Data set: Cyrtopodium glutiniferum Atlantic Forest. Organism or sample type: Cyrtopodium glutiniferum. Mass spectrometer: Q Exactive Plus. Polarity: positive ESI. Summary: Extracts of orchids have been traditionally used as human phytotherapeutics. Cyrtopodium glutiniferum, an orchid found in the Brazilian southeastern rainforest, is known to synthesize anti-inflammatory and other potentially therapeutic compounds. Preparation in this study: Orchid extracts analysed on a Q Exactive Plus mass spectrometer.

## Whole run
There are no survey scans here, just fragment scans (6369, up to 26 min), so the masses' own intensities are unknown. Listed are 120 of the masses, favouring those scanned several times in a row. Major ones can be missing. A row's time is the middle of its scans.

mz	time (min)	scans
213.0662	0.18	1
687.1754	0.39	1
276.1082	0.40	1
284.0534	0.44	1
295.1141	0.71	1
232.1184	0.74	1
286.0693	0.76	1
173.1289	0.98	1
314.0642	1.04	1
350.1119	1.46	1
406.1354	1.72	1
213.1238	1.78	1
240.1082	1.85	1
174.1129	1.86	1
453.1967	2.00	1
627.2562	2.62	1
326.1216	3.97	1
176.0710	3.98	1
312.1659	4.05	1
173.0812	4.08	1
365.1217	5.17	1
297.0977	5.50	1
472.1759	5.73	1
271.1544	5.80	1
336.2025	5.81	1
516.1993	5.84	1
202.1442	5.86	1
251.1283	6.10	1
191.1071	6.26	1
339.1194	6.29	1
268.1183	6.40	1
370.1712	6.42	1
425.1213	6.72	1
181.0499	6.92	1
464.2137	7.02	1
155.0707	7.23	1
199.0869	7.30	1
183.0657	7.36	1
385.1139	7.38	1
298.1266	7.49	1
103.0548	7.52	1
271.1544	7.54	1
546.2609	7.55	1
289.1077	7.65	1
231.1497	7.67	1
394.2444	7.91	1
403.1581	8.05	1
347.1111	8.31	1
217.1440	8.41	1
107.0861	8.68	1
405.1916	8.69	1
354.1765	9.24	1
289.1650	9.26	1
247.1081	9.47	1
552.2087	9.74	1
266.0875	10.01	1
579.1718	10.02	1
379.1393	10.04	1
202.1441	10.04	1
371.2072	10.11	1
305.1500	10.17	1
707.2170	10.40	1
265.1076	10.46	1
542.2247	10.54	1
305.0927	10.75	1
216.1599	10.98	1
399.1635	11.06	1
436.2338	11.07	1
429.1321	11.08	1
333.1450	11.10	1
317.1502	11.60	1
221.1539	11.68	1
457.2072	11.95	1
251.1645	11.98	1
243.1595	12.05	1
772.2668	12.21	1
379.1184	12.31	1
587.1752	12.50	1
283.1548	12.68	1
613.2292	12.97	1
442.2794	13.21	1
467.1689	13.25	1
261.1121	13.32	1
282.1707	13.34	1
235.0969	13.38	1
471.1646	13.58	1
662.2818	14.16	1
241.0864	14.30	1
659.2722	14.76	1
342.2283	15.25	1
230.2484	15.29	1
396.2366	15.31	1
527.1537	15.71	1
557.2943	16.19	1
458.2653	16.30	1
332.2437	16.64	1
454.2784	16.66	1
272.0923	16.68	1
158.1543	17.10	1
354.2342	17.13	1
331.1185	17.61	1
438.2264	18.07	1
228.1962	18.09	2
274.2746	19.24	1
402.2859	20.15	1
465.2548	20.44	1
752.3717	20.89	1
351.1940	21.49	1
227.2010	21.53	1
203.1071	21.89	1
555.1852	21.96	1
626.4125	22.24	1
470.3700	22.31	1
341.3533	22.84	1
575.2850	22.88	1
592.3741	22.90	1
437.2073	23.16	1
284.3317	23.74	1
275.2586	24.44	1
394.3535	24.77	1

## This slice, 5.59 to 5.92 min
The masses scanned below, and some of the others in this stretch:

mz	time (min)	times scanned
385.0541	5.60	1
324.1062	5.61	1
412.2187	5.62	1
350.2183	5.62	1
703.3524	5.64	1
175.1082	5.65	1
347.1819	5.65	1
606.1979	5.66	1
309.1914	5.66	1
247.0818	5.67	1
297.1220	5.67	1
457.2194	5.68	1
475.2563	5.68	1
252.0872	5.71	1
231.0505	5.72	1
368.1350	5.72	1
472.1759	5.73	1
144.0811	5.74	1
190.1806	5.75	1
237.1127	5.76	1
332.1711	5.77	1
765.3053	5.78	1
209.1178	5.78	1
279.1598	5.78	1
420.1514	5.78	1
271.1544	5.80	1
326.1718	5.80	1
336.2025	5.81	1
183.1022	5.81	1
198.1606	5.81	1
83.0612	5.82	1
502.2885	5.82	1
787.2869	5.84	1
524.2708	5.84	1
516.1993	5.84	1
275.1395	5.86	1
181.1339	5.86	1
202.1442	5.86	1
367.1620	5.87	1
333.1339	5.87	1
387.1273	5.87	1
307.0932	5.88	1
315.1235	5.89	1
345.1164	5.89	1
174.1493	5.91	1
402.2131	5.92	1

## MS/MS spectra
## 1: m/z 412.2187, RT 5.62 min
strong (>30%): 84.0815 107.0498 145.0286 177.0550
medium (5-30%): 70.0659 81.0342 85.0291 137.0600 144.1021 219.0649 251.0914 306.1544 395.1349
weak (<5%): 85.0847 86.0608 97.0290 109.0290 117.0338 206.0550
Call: By mass alone: 107.0498 C7H7O+, 85.0291 C4H5O2+, 84.0815 C5H10N+, 81.0342 C5H5O+, 70.0659 C4H8N+. Often a marker: 84.0815 (lysine or pipecolate immonium), 70.0659 (proline immonium); isomers are possible.

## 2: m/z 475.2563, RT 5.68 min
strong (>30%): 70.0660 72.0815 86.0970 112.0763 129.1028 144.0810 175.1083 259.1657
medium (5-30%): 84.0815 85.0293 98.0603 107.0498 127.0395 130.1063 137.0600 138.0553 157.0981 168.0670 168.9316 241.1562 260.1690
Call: By mass alone: 157.0981 C7H13N2O2+, 138.0553 C7H8NO2+, 129.1028 C6H13N2O+, 127.0395 C6H7O3+, 112.0763 C6H10NO+, 107.0498 C7H7O+, 98.0603 C5H8NO+, 86.0970 C5H12N+, 85.0293 C4H5O2+, 84.0815 C5H10N+, 72.0815 C4H10N+, 70.0660 C4H8N+. Often a marker: 86.0970 (leucine or isoleucine immonium), 84.0815 (lysine or pipecolate immonium), 70.0660 (proline immonium); isomers are possible.

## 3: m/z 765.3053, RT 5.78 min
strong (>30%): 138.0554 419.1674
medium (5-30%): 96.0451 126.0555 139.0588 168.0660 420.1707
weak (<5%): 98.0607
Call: By mass alone: 168.0660 C8H10NO3+, 138.0554 C7H8NO2+, 126.0555 C6H8NO2+, 96.0451 C5H6NO+.

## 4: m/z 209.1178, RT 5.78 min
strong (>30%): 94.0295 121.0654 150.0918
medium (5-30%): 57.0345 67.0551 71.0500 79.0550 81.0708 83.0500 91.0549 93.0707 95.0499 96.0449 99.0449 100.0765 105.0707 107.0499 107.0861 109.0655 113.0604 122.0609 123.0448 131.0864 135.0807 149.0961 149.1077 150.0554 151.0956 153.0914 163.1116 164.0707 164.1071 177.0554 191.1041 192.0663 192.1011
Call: Best ion formula, uncertain: C12H17O3+. Much of the strong signal is not assigned to this ion.

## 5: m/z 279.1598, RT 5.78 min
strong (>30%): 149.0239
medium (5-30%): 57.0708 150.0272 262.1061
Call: Ion C16H23O4+, likely [M+H]+ of C16H22O4; structure open. Likely class: Benzene and substituted derivatives.
Peak formulas, by exact mass: 149.0239 = C8H5O3+; 57.0708 = C4H9+

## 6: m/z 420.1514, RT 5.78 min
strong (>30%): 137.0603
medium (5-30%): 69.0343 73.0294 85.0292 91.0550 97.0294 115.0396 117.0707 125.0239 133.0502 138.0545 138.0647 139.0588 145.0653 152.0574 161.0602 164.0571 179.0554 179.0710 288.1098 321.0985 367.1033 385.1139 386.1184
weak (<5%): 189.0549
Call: Ion C17H26NO11+, likely [M+NH4]+ of C17H22O11; structure open. This scan alone may not settle the call.
Peak formulas, by exact mass: 385.1139 = C17H21O10+; 367.1033 = C17H19O9+; 321.0985 = C16H17O7+; 288.1098 = C12H18NO7+; 189.0549 = C11H9O3+; 179.0710 = C10H11O3+; 179.0554 = C6H11O6+; 164.0571 = C5H10NO5+; 161.0602 = C10H9O2+; 145.0653 = C10H9O+; 137.0603 = C8H9O2+; 133.0502 = C5H9O4+; 125.0239 = C6H5O3+; 117.0707 = C9H9+; 115.0396 = C5H7O3+; 97.0294 = C5H5O2+; 91.0550 = C7H7+; 85.0292 = C4H5O2+; 73.0294 = C3H5O2+; 69.0343 = C4H5O+

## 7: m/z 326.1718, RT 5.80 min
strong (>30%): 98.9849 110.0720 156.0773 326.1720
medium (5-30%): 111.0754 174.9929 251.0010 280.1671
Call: Ion C15H24N3O5+, likely [M+H]+ of C15H23N3O5; structure open.

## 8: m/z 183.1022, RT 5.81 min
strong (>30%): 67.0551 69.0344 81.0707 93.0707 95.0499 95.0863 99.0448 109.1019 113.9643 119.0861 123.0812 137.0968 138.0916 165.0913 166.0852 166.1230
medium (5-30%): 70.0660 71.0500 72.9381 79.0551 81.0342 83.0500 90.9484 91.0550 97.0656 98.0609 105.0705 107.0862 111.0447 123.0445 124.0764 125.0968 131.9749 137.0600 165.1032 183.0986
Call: Mass differences fit H2O to 165.0913, CH2O2 to 137.0968, C2H4O2 to 123.0812, CH2O2 + H2O to 119.0861. By mass alone: 138.0916 C8H12NO+, 137.0968 C9H13O+, 125.0968 C8H13O+, 124.0764 C7H10NO+, 123.0812 C8H11O+, 123.0445 C7H7O2+, 119.0861 C9H11+, 111.0447 C6H7O2+, 109.1019 C8H13+, 107.0862 C8H11+, 105.0705 C8H9+, 99.0448 C5H7O2+, 97.0656 C6H9O+, 95.0863 C7H11+, 95.0499 C6H7O+, 93.0707 C7H9+, 91.0550 C7H7+, 83.0500 C5H7O+, 81.0707 C6H9+, 81.0342 C5H5O+, 79.0551 C6H7+. Often a marker: 91.0550 (benzyl or tropylium); isomers are possible.

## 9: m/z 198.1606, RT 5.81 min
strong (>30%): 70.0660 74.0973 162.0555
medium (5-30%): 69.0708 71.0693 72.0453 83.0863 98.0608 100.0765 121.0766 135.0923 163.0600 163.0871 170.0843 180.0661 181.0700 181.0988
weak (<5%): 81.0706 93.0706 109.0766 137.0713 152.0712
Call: Best ion formula, uncertain: C10H20N3O+. This ion alone may not settle the call.
Peak formulas, by exact mass: 135.0923 = C8H11N2+; 121.0766 = C7H9N2+; 109.0766 = C6H9N2+; 100.0765 = C5H10NO+; 98.0608 = C5H8NO+; 93.0706 = C7H9+; 83.0863 = C6H11+; 81.0706 = C6H9+; 74.0973 = C4H12N+; 72.0453 = C3H6NO+; 70.0660 = C4H8N+; 69.0708 = C5H9+

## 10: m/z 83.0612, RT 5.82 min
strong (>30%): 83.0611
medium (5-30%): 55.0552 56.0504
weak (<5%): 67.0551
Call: Best ion formula, uncertain: C4H7N2+.
Peak formulas, by exact mass: 83.0611 = C4H7N2+ precursor; 56.0504 = C3H6N+
Chance of each structure for C4H6N2 [M+H]+: 0.09 Fomepizole, Cc1cn[nH]c1; 0.07 4-methylimidazole, Cc1cnc[nH]1; 0.05 1-Methylimidazole, Cn1ccnc1; 0.04 2-Methylimidazole, Cc1ncc[nH]1; 0.75 other

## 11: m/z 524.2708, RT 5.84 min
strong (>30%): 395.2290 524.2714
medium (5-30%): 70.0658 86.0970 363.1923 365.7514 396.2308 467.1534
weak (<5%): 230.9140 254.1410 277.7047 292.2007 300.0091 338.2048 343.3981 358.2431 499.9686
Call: Ion C22H39N5NaO8+, likely [M+Na]+ of C22H39N5O8; structure open. Likely class: Polypeptides. This ion alone may not settle the call.
Peak formulas, by exact mass: 524.2714 = C22H39N5NaO8+ precursor; 395.2290 = C17H32N4NaO5+; 338.2048 = C12H28N5O6+; 292.2007 = C14H27N3NaO2+; 86.0970 = C5H12N+; 70.0658 = C4H8N+

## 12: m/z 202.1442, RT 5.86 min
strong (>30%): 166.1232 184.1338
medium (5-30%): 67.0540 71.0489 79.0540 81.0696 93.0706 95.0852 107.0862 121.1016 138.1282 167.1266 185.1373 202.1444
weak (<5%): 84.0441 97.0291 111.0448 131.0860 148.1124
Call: Ion C10H20NO3+, likely [M+H]+ of C10H19NO3; structure open.
Peak formulas, by exact mass: 202.1444 = C10H20NO3+ precursor; 184.1338 = C10H18NO2+; 166.1232 = C10H16NO+; 148.1124 = C10H14N+; 138.1282 = C9H16N+; 131.0860 = C10H11+; 121.1016 = C9H13+; 111.0448 = C6H7O2+; 107.0862 = C8H11+; 97.0291 = C5H5O2+; 95.0852 = C7H11+; 93.0706 = C7H9+; 84.0441 = C4H6NO+; 81.0696 = C6H9+; 79.0540 = C6H7+; 71.0489 = C4H7O+; 67.0540 = C5H7+
Chance of each structure for C10H19NO3 [M+H]+: 0.10 10-amino-9-oxodecanoic acid, NCC(=O)CCCCCCCC(=O)O; 0.90 other

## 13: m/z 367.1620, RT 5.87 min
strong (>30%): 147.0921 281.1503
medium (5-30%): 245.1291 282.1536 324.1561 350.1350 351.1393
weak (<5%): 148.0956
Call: Ion C16H23N4O6+, likely [M+H]+ of C16H22N4O6; structure open. Likely class: Benzimidazoles.
Peak formulas, by exact mass: 281.1503 = C14H21N2O4+; 245.1291 = C14H17N2O2+; 147.0921 = C9H11N2+

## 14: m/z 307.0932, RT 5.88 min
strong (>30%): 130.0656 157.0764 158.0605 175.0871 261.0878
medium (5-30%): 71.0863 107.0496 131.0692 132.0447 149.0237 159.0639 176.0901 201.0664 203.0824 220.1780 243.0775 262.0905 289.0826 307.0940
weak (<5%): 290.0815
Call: Ion C14H15N2O6+, likely [M+H]+ of C14H14N2O6; structure open.
Peak formulas, by exact mass: 307.0940 = C14H15N2O6+ precursor; 289.0826 = C14H13N2O5+; 261.0878 = C13H13N2O4+; 243.0775 = C13H11N2O3+; 203.0824 = C11H11N2O2+; 201.0664 = C11H9N2O2+; 175.0871 = C10H11N2O+; 158.0605 = C10H8NO+; 157.0764 = C10H9N2+; 149.0237 = C8H5O3+; 132.0447 = C8H6NO+; 130.0656 = C9H8N+; 107.0496 = C7H7O+

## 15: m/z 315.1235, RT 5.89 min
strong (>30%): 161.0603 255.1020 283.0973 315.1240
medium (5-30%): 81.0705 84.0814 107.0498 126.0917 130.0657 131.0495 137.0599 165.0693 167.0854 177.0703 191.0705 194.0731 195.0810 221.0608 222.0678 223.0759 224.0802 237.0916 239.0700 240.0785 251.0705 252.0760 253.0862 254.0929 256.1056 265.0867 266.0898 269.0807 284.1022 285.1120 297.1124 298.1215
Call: Composition C18H19O5+; not identified further.
Peak formulas, by exact mass: 315.1240 = C18H19O5+ precursor; 283.0973 = C17H15O4+; 265.0867 = C17H13O3+; 255.1020 = C16H15O3+; 240.0785 = C15H12O3+•; 237.0916 = C16H13O2+; 223.0759 = C15H11O2+; 222.0678 = C15H10O2+•; 221.0608 = C15H9O2+; 195.0810 = C14H11O+; 194.0731 = C14H10O+•; 191.0705 = C11H11O3+; 177.0703 = C14H9+; 161.0603 = C10H9O2+; 137.0599 = C8H9O2+; 131.0495 = C9H7O+; 107.0498 = C7H7O+; 81.0705 = C6H9+

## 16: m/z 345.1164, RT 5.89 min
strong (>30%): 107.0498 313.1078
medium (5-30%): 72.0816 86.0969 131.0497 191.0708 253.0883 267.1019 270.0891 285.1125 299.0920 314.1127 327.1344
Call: Ion C13H22NaO9+, likely [M+Na]+ of C13H22O9; structure open. This ion alone may not settle the call.
Peak formulas, by exact mass: 191.0708 = C11H11O3+; 131.0497 = C9H7O+; 107.0498 = C7H7O+

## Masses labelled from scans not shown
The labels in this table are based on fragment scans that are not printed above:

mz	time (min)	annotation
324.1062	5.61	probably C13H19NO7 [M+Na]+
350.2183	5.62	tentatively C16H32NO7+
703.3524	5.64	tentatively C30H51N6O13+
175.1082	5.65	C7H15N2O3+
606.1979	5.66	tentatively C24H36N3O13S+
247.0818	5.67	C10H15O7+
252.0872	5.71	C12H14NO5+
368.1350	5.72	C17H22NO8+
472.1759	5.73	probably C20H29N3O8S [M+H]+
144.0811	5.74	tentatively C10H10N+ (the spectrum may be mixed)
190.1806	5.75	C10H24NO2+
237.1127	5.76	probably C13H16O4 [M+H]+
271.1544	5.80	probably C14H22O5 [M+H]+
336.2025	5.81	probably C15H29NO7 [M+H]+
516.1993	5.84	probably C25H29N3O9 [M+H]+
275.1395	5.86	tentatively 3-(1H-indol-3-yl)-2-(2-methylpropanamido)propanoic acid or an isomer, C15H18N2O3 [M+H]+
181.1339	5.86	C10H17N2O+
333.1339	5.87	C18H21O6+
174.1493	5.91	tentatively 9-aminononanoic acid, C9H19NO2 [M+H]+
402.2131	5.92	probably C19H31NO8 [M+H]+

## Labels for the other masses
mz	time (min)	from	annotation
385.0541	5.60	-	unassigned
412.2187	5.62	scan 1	unassigned
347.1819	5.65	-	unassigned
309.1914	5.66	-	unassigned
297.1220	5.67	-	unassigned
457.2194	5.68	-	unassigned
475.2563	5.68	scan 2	unassigned
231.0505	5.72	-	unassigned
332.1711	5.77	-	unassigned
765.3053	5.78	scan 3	unassigned
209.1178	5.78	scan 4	tentatively C12H17O3+ (the spectrum may be mixed)
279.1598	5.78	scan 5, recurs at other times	probably C16H22O4 [M+H]+ (perhaps background, or a peak's tail)
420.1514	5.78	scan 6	probably C17H22O11 [M+NH4]+
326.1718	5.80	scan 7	probably C15H23N3O5 [M+H]+
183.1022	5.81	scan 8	unassigned
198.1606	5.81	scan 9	tentatively C10H20N3O+
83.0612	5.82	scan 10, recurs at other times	tentatively C4H7N2+ (perhaps background, or a peak's tail)
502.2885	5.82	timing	probably [M+H]+ of the molecule that gives 524.2708 (C22H39N5O8)
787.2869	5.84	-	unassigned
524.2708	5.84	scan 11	probably C22H39N5O8 [M+Na]+
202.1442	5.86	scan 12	probably C10H19NO3 [M+H]+
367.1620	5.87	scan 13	probably C16H22N4O6 [M+H]+
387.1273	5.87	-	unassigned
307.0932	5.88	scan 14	probably C14H14N2O6 [M+H]+
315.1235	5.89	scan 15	C18H19O5+
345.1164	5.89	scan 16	probably C13H22O9 [M+Na]+

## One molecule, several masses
- At 5.84 min, 2 masses probably come from one molecule, C22H39N5O8: 524.2708 [M+Na]+ and 502.2885 [M+H]+.